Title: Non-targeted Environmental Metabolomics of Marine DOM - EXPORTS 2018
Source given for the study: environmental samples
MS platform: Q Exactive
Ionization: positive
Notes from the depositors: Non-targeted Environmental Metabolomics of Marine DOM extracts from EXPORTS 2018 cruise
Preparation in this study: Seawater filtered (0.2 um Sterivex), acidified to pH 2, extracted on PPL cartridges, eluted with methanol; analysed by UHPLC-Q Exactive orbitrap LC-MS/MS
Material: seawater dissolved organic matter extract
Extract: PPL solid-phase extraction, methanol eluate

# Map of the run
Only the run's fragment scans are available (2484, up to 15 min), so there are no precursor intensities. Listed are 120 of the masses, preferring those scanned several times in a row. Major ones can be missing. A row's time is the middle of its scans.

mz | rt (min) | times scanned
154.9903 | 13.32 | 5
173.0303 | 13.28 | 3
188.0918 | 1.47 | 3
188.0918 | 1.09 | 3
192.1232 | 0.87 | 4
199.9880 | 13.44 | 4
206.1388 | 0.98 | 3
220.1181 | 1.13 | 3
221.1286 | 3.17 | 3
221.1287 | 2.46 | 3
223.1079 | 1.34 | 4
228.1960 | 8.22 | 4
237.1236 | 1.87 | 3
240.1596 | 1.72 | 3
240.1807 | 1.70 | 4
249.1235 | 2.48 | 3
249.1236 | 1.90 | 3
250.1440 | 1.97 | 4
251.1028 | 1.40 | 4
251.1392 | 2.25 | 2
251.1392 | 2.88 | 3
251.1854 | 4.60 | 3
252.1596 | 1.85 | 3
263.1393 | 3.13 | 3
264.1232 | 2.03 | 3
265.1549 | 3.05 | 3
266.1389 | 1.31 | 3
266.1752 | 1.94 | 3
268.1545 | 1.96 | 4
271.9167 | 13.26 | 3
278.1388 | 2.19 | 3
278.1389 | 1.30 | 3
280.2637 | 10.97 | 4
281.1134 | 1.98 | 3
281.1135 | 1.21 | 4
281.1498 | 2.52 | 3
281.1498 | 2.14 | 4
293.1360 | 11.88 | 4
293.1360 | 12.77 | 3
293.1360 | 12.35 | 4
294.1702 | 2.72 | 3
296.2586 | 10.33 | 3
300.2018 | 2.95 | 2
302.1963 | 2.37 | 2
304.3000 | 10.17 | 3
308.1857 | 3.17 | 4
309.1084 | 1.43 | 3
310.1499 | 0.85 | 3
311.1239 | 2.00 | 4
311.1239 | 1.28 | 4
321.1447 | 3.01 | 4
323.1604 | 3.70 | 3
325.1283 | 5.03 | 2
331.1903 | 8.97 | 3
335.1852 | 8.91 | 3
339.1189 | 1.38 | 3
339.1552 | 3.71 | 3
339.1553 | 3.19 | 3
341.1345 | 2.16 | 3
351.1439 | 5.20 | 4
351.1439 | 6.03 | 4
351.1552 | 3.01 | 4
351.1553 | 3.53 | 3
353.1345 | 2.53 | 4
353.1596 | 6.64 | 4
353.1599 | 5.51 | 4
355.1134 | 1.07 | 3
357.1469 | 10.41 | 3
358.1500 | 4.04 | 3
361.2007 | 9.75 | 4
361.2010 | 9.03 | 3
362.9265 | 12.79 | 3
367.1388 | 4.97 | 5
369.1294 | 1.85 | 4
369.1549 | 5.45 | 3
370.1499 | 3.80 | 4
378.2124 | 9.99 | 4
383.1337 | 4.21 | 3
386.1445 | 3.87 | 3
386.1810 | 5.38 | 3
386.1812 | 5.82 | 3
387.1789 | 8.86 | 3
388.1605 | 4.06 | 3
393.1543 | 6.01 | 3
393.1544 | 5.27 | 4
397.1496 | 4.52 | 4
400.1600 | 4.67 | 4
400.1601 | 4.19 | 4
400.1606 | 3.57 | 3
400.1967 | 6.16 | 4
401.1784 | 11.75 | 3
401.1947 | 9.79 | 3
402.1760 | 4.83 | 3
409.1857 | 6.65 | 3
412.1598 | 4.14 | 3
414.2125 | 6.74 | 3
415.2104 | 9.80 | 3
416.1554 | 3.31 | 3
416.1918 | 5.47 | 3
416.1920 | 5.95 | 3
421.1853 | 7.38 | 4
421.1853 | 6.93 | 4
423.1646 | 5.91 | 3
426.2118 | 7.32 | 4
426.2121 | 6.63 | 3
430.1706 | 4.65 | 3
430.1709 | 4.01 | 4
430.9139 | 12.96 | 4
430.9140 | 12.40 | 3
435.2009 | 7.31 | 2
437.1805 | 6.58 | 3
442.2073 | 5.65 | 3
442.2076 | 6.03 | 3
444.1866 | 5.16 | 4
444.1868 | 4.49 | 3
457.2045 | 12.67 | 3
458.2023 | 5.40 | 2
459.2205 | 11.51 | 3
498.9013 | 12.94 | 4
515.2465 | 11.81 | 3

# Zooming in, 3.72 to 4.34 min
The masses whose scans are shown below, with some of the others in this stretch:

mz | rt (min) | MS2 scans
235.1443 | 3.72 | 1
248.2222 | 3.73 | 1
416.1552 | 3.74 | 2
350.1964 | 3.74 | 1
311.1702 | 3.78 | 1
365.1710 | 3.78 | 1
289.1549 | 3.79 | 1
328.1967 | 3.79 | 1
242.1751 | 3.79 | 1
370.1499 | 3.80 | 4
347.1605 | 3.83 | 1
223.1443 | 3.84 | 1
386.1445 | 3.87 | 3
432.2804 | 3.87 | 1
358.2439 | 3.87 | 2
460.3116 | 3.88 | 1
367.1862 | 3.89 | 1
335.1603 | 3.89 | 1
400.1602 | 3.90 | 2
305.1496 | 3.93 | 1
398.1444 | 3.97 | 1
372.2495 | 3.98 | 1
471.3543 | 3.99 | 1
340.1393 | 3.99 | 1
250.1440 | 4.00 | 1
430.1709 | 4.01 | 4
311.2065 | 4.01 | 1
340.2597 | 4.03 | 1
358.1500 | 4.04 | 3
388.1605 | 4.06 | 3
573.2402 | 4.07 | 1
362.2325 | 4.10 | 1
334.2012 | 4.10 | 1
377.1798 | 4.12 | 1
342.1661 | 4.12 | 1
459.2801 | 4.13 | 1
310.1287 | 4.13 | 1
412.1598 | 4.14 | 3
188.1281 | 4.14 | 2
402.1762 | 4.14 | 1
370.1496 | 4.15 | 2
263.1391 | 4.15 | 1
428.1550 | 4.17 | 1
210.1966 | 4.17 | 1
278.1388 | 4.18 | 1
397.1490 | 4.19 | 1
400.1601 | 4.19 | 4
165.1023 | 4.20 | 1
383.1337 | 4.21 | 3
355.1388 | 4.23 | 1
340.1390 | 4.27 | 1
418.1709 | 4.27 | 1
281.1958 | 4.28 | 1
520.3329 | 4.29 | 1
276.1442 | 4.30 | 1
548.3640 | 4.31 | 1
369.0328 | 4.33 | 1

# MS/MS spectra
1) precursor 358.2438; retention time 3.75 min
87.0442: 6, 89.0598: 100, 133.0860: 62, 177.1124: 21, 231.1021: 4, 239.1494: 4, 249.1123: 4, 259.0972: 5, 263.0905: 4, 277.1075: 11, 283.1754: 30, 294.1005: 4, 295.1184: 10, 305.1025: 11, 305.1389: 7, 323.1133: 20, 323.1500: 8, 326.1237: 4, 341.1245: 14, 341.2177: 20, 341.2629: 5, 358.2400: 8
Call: Ion C15H36NO8+, likely [M+NH4]+ of C15H32O8; structure open.
Candidates for C15H32O8 [M+NH4]+, with the chance of each:
COCCOCCOCCOCCOCCOCCOCCO: 8%
OCCCOCCOCCOCCOCCOCCOCCO: 5%
none of these: 87%
Peak assignments:
87.0442 C4H7O2+
89.0598 C4H9O2+
133.0860 C6H13O3+
177.1124 C8H17O4+
239.1494 C10H23O6+
283.1754 C12H27O7+ (loss of C3H9NO)
341.2177 C15H33O8+ (loss of NH3)
358.2400 precursor

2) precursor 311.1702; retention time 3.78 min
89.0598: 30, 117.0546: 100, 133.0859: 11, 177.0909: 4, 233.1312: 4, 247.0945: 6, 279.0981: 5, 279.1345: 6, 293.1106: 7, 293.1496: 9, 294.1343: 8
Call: [M+H]+ of C13H26O8; a weak lead is COC(=O)COCCOCCOCCOCCOCCO or something close to it.
Candidates for C13H26O8 [M+H]+, with the chance of each:
COC(=O)COCCOCCOCCOCCOCCO: 21%
none of these: 79%
Peak assignments:
89.0598 C4H9O2+
117.0546 C5H9O3+
133.0859 C6H13O3+
177.0909 C11H13O2+

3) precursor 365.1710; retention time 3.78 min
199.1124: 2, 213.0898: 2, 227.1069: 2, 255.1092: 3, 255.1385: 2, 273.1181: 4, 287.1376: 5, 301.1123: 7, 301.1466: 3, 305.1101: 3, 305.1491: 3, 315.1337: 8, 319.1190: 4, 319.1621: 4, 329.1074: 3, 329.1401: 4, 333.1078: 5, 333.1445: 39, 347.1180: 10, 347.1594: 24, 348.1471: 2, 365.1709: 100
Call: The ion is C18H25N2O6+. A better scan would help confirm this.
Peak assignments:
199.1124 C14H15O+
227.1069 C15H15O2+
255.1385 C17H19O2+
305.1491 C16H21N2O4+ (loss of C2H4O2)
315.1337 C17H19N2O4+
333.1445 C17H21N2O5+ (loss of CH4O)
347.1594 C18H23N2O5+ (loss of H2O)
365.1709 precursor

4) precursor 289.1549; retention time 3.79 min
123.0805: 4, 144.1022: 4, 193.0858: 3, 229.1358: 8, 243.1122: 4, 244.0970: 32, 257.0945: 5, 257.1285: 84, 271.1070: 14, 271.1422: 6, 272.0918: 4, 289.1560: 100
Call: Ion formula probably C16H21N2O3+. Another ion of the same compound would help confirm this.
Peak assignments:
123.0805 C8H11O+
144.1022 C7H14NO2+
193.0858 C11H13O3+ (loss of C5H8N2)
243.1122 C14H15N2O2+ (loss of C2H6O)
244.0970 C14H14NO3+ (loss of C2H7N)
257.1285 C15H17N2O2+ (loss of CH4O)
289.1560 precursor

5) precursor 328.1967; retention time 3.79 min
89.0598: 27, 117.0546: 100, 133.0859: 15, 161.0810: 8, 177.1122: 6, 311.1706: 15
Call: Comes out with scan 2, and together they fit one molecule, C13H26O8, as [M+H]+ there and [M+NH4]+ here. [M+NH4]+ of C13H26O8, probably COC(=O)COCCOCCOCCOCCOCCO.
Candidates for C13H26O8 [M+NH4]+, with the chance of each:
COC(=O)COCCOCCOCCOCCOCCO: 73%
none of these: 27%
Peak assignments:
89.0598 C4H9O2+
117.0546 C5H9O3+
133.0859 C6H13O3+
161.0810 C7H13O4+
177.1122 C8H17O4+
311.1706 C13H27O8+ (loss of NH3)

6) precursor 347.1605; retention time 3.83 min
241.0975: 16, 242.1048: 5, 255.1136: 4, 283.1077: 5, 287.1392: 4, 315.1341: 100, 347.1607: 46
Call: The ion is C18H23N2O5+.
Peak assignments:
241.0975 C14H13N2O2+
255.1136 C15H15N2O2+ (loss of C3H8O3)
283.1077 C16H15N2O3+
287.1392 C16H19N2O3+ (loss of C2H4O2)
315.1341 C17H19N2O4+ (loss of CH4O)
347.1607 precursor

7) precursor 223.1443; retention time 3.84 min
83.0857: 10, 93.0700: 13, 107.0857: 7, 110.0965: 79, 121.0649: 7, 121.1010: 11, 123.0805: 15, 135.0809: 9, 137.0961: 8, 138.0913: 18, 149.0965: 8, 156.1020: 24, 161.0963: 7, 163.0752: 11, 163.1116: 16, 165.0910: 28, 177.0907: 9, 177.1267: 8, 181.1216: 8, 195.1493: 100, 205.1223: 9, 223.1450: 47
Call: Ion formula probably C12H19N2O2+.
Peak assignments:
83.0857 C6H11+
93.0700 C7H9+
107.0857 C8H11+
110.0965 C7H12N+
121.0649 C8H9O+
121.1010 C9H13+
123.0805 C8H11O+
135.0809 C9H11O+ (loss of C3H8N2O)
137.0961 C9H13O+ (loss of C3H6N2O)
138.0913 C8H12NO+ (loss of C4H7NO)
149.0965 C10H13O+ (loss of C2H6N2O)
156.1020 C8H14NO2+ (loss of C4H5N)
161.0963 C11H13O+ (loss of CH6N2O)
163.0752 C10H11O2+ (loss of C2H8N2)
163.1116 C11H15O+ (loss of CH4N2O)
165.0910 C10H13O2+ (loss of C2H6N2)
177.0907 C11H13O2+ (loss of CH6N2)
181.1216 C11H17O2+ (loss of CH2N2)
195.1493 C11H19N2O+ (loss of CO)
223.1450 precursor

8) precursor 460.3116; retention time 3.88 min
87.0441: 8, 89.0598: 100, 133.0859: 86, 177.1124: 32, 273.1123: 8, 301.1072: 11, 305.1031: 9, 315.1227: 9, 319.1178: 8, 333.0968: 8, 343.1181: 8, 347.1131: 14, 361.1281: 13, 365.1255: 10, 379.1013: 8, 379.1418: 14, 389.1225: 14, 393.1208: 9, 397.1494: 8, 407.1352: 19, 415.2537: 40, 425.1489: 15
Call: Ion C20H46NO10+, likely [M+NH4]+ of C20H42O10; structure open.
Peak assignments:
87.0441 C4H7O2+
89.0598 C4H9O2+
133.0859 C6H13O3+
177.1124 C8H17O4+
415.2537 C18H39O10+ (loss of C2H7N)

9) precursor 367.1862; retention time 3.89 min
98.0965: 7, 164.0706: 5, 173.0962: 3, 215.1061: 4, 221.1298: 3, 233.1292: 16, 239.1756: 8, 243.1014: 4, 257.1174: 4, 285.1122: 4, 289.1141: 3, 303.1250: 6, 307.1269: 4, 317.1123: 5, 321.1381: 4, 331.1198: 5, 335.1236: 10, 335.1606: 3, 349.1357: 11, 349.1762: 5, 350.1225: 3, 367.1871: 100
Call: Ion formula probably C18H27N2O6+.
Peak assignments:
98.0965 C6H12N+
164.0706 C9H10NO2+
173.0962 C12H13O+
215.1061 C14H15O2+
233.1292 C13H17N2O2+
239.1756 C13H23N2O2+
243.1014 C15H15O3+
257.1174 C16H17O3+
285.1122 C17H17O4+
335.1606 C17H23N2O5+ (loss of CH4O)
349.1762 C18H25N2O5+ (loss of H2O)
367.1871 precursor

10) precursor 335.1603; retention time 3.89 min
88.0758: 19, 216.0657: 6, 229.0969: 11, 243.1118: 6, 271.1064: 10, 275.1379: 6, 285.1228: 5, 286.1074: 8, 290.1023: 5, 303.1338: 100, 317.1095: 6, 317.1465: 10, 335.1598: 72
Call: The ion is C17H23N2O5+.
Peak assignments:
88.0758 C4H10NO+
216.0657 C12H10NO3+
229.0969 C13H13N2O2+
285.1228 C16H17N2O3+
286.1074 C16H16NO4+
290.1023 C15H16NO5+ (loss of C2H7N)
303.1338 C16H19N2O4+ (loss of CH4O)
335.1598 precursor

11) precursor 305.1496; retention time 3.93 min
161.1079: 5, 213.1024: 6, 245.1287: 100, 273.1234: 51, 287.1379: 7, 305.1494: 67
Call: Ion C16H21N2O4+, likely [M+H]+ of C16H20N2O4; structure open.
Peak assignments:
161.1079 C10H13N2+
213.1024 C13H13N2O+ (loss of C3H8O3)
245.1287 C14H17N2O2+ (loss of C2H4O2)
273.1234 C15H17N2O3+ (loss of CH4O)
305.1494 precursor

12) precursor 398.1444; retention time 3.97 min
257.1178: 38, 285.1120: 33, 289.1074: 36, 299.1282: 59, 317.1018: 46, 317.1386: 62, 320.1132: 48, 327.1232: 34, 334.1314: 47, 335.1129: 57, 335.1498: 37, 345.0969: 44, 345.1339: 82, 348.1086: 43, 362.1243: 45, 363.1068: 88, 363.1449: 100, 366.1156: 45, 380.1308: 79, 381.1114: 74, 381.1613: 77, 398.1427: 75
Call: Ion formula probably C18H24NO9+.

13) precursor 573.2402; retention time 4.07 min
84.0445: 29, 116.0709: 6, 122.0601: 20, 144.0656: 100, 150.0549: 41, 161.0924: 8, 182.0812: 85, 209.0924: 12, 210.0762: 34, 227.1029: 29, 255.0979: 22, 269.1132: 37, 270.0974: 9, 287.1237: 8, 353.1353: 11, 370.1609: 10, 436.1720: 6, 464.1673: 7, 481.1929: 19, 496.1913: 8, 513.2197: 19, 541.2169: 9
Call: The ion is C24H37N4O12+.
Peak assignments:
84.0445 C4H6NO+
116.0709 C5H10NO2+
122.0601 C7H8NO+
144.0656 C6H10NO3+
150.0549 C8H8NO2+
161.0924 C6H13N2O3+
182.0812 C9H12NO3+
209.0924 C10H13N2O3+
210.0762 C10H12NO4+
227.1029 C10H15N2O4+
255.0979 C11H15N2O5+
269.1132 C12H17N2O5+
270.0974 C12H16NO6+
287.1237 C12H19N2O6+
353.1353 C16H21N2O7+
370.1609 C16H24N3O7+
436.1720 C20H26N3O8+
464.1673 C21H26N3O9+
481.1929 C21H29N4O9+ (loss of C3H8O3)
513.2197 C22H33N4O10+ (loss of C2H4O2)

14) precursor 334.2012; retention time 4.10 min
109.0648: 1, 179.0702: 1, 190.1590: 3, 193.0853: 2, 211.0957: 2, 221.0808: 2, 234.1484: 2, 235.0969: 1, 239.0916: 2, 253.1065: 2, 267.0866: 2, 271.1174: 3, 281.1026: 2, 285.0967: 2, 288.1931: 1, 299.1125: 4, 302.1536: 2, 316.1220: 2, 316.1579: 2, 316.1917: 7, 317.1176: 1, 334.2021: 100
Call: The ion is C19H28NO4+.
Peak assignments:
109.0648 C7H9O+
179.0702 C10H11O3+
190.1590 C13H20N+
193.0853 C11H13O3+
211.0957 C11H15O4+
221.0808 C12H13O4+
234.1484 C14H20NO2+
235.0969 C13H15O4+ (loss of C6H13N)
316.1917 C19H26NO3+ (loss of H2O)
334.2021 precursor

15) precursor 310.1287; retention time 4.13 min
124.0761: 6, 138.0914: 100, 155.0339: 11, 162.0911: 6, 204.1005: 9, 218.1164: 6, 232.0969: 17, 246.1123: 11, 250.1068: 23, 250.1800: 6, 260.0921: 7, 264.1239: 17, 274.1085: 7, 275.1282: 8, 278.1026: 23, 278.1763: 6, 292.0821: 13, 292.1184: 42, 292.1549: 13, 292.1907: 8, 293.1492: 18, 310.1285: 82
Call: The ion is C15H20NO6+.
Peak assignments:
124.0761 C7H10NO+
138.0914 C8H12NO+
155.0339 C7H7O4+
162.0911 C10H12NO+
232.0969 C13H14NO3+ (loss of C2H6O3)
246.1123 C14H16NO3+ (loss of CH2O2 + H2O)
250.1068 C13H16NO4+ (loss of C2H4O2)
260.0921 C14H14NO4+
264.1239 C14H18NO4+ (loss of CH2O2)
274.1085 C15H16NO4+ (loss of 2 H2O)
278.1026 C14H16NO5+ (loss of CH4O)
292.1184 C15H18NO5+ (loss of H2O)
310.1285 precursor

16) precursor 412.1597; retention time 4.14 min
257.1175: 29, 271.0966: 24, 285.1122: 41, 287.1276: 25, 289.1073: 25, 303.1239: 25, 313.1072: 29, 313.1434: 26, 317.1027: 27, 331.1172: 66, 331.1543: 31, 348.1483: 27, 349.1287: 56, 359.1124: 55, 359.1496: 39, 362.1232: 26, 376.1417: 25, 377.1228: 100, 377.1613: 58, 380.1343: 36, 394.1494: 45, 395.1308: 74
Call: The ion is C19H26NO9+.
Peak assignments:
257.1175 C16H17O3+
271.0966 C16H15O4+
285.1122 C17H17O4+
287.1276 C17H19O4+
289.1073 C16H17O5+
313.1072 C18H17O5+
317.1027 C17H17O6+
331.1172 C18H19O6+
349.1287 C18H21O7+ (loss of CH5NO2)
359.1124 C19H19O7+ (loss of 2 H2O + NH3)
362.1232 C18H20NO7+
377.1228 C19H21O8+ (loss of H2O + NH3)
380.1343 C18H22NO8+ (loss of CH4O)
394.1494 C19H24NO8+ (loss of H2O)

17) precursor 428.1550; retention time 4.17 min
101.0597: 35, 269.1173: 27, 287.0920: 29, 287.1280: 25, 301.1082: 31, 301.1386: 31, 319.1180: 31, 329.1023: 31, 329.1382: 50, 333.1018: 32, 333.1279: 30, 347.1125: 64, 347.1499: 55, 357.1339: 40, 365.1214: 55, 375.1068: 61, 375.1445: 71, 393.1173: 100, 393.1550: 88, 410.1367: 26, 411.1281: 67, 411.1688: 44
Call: The ion is C19H26NO10+.
Peak assignments:
101.0597 C5H9O2+
269.1173 C17H17O3+
287.0920 C16H15O5+
287.1280 C17H19O4+
301.1082 C17H17O5+
319.1180 C17H19O6+
329.1023 C18H17O6+
347.1125 C18H19O7+
375.1068 C19H19O8+ (loss of 2 H2O + NH3)
393.1173 C19H21O9+ (loss of H2O + NH3)
411.1281 C19H23O10+ (loss of NH3)

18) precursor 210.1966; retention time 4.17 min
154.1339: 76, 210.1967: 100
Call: The ion is C12H24N3+.
Peak assignments:
154.1339 C8H16N3+ (loss of C4H8)
210.1967 precursor

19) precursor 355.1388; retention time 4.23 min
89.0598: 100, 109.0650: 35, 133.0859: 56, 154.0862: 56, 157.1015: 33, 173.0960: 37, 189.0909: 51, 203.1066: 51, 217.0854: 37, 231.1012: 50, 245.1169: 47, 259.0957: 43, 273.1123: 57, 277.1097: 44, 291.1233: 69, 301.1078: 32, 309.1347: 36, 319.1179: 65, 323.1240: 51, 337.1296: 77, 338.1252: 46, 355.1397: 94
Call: Ion C17H23O8+, likely [M+H]+ of C17H22O8; structure open.
Peak assignments:
89.0598 C4H9O2+
109.0650 C7H9O+
133.0859 C6H13O3+
157.1015 C12H13+
173.0960 C12H13O+
189.0909 C12H13O2+
203.1066 C13H15O2+
217.0854 C13H13O3+
231.1012 C14H15O3+
245.1169 C15H17O3+
259.0957 C15H15O4+
273.1123 C16H17O4+
291.1233 C16H19O5+ (loss of CH2O2 + H2O)
301.1078 C17H17O5+ (loss of 3 H2O)
319.1179 C17H19O6+ (loss of 2 H2O)
355.1397 precursor

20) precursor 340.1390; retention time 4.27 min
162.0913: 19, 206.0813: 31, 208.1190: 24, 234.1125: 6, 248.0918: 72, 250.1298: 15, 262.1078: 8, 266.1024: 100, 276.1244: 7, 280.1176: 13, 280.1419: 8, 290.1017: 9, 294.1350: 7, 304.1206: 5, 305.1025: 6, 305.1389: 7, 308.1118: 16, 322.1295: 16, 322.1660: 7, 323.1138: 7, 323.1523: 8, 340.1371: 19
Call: Ion C16H22NO7+, likely [M+H]+ of C16H21NO7; structure open.
Peak assignments:
162.0913 C10H12NO+
206.0813 C11H12NO3+
208.1190 C8H18NO5+
234.1125 C13H16NO3+
248.0918 C13H14NO4+ (loss of C3H8O3)
262.1078 C14H16NO4+ (loss of C2H6O3)
266.1024 C13H16NO5+ (loss of C3H6O2)
280.1176 C14H18NO5+ (loss of C2H4O2)
290.1017 C15H16NO5+
305.1025 C16H17O6+ (loss of H2O + NH3)
322.1295 C16H20NO6+ (loss of H2O)
323.1138 C16H19O7+ (loss of NH3)
340.1371 precursor

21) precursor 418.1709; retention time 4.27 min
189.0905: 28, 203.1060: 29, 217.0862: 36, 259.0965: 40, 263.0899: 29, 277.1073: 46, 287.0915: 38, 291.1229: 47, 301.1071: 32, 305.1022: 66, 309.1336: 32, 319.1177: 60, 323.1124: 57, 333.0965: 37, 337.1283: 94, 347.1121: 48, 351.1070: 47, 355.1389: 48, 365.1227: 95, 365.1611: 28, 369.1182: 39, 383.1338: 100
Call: Ion C18H28NO10+, likely [M+NH4]+ of C18H24O10; structure open.
Peak assignments:
189.0905 C12H13O2+
203.1060 C13H15O2+
217.0862 C13H13O3+
259.0965 C15H15O4+
277.1073 C15H17O5+
287.0915 C16H15O5+
291.1229 C16H19O5+
301.1071 C17H17O5+
305.1022 C16H17O6+
309.1336 C16H21O6+
319.1177 C17H19O6+
323.1124 C16H19O7+
333.0965 C17H17O7+
337.1283 C17H21O7+
347.1121 C18H19O7+
351.1070 C17H19O8+
355.1389 C17H23O8+ (loss of CH5NO2)
365.1227 C18H21O8+ (loss of 2 H2O + NH3)
369.1182 C17H21O9+
383.1338 C18H23O9+ (loss of H2O + NH3)

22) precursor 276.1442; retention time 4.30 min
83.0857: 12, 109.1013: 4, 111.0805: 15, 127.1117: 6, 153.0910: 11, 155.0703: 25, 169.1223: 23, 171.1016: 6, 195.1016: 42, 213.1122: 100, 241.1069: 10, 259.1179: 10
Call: The ion is C12H22NO6+.
Peak assignments:
83.0857 C6H11+
109.1013 C8H13+
111.0805 C7H11O+
127.1117 C8H15O+
153.0910 C9H13O2+
155.0703 C8H11O3+
169.1223 C10H17O2+
171.1016 C9H15O3+
195.1016 C11H15O3+
213.1122 C11H17O4+ (loss of CH5NO2)
241.1069 C12H17O5+ (loss of H2O + NH3)
259.1179 C12H19O6+ (loss of NH3)

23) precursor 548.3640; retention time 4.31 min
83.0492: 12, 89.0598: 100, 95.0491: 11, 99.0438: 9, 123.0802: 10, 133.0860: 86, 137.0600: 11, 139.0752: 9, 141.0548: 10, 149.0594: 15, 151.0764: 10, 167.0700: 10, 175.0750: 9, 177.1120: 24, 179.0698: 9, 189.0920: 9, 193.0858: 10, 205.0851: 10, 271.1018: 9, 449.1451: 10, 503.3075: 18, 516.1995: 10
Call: Ion C24H54NO12+, likely [M+NH4]+ of C24H50O12; structure open. A better scan would help confirm this.
Candidates for C24H50O12 [M+NH4]+, with the chance of each:
CCOCCOCCOCCOCCOCCOCCOCCOCCOCCOCCOCCO (in silico): 12%
none of these: 88%
Peak assignments:
83.0492 C5H7O+
89.0598 C4H9O2+
95.0491 C6H7O+
99.0438 C5H7O2+
123.0802 C8H11O+
133.0860 C6H13O3+
137.0600 C8H9O2+
139.0752 C8H11O2+
141.0548 C7H9O3+
149.0594 C9H9O2+
151.0764 C9H11O2+
167.0700 C9H11O3+
175.0750 C11H11O2+
177.1120 C8H17O4+
179.0698 C10H11O3+
189.0920 C12H13O2+
193.0858 C11H13O3+
205.0851 C12H13O3+
271.1018 C9H19O9+
503.3075 C22H47O12+ (loss of C2H7N)

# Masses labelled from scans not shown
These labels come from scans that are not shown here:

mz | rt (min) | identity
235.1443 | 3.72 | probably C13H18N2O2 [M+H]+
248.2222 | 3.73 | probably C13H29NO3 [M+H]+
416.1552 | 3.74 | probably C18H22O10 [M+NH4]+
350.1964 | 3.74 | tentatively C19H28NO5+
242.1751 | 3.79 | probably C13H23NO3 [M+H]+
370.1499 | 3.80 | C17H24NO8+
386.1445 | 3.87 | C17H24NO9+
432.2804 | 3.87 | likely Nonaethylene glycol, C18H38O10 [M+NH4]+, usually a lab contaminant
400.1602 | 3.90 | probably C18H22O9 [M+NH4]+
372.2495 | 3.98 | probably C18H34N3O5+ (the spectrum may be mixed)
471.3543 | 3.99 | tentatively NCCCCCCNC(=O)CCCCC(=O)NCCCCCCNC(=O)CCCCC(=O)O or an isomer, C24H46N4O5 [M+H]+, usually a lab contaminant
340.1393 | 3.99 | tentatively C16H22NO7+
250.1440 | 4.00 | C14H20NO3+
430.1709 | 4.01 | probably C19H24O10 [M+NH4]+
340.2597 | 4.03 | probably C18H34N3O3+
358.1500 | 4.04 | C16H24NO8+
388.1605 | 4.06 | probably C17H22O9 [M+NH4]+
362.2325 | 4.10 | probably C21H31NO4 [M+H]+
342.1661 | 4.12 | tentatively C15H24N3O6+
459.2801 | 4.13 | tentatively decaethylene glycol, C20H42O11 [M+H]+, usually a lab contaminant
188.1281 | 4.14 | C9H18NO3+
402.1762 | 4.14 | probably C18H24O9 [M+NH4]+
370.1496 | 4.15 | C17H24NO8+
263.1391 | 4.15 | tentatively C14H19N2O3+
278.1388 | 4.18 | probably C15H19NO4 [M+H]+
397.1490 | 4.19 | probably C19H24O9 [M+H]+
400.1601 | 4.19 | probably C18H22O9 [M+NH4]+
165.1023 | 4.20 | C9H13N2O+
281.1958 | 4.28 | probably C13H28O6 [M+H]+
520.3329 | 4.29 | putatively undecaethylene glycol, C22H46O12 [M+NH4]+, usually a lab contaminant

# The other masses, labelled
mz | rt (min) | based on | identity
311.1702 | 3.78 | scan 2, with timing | probably [M+H]+ of the molecule that gives 328.1967 (likely COC(=O)COCCOCCOCCOCCOCCO), usually a lab contaminant
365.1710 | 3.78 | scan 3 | probably C18H25N2O6+
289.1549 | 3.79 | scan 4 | tentatively C16H21N2O3+
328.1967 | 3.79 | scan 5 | likely COC(=O)COCCOCCOCCOCCOCCO, C13H26O8 [M+NH4]+, usually a lab contaminant
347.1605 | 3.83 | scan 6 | C18H23N2O5+
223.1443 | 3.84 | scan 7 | tentatively C12H19N2O2+
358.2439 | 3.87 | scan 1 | probably C15H32O8 [M+NH4]+
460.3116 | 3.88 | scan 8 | probably C20H42O10 [M+NH4]+, in a PEG-type series, so probably a contaminant
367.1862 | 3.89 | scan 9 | tentatively C18H27N2O6+
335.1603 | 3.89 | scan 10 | C17H23N2O5+
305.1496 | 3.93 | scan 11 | probably C16H20N2O4 [M+H]+
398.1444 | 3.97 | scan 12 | tentatively C18H24NO9+
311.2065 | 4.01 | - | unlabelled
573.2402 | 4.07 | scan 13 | C24H37N4O12+
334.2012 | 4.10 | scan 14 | C19H28NO4+
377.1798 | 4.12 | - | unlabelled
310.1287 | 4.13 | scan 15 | C15H20NO6+
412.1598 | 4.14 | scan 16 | C19H26NO9+
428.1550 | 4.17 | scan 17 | C19H26NO10+
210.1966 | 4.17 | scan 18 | C12H24N3+
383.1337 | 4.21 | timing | probably [M+H-H2O]+ of the molecule that gives 418.1709 (C18H24O10)
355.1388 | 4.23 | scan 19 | probably C17H22O8 [M+H]+
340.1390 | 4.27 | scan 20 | probably C16H21NO7 [M+H]+
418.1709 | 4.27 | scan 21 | probably C18H24O10 [M+NH4]+
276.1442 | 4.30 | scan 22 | C12H22NO6+
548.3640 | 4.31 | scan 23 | probably C24H50O12 [M+NH4]+
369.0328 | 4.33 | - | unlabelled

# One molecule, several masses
- At 3.79 min, 2 masses probably come from one molecule, likely COC(=O)COCCOCCOCCOCCOCCO (C13H26O8), usually a lab contaminant: 328.1967 [M+NH4]+ and 311.1702 [M+H]+.
- At 4.27 min, 2 masses probably come from one molecule, C18H24O10: 418.1709 [M+NH4]+ and 383.1337 [M+H-H2O]+.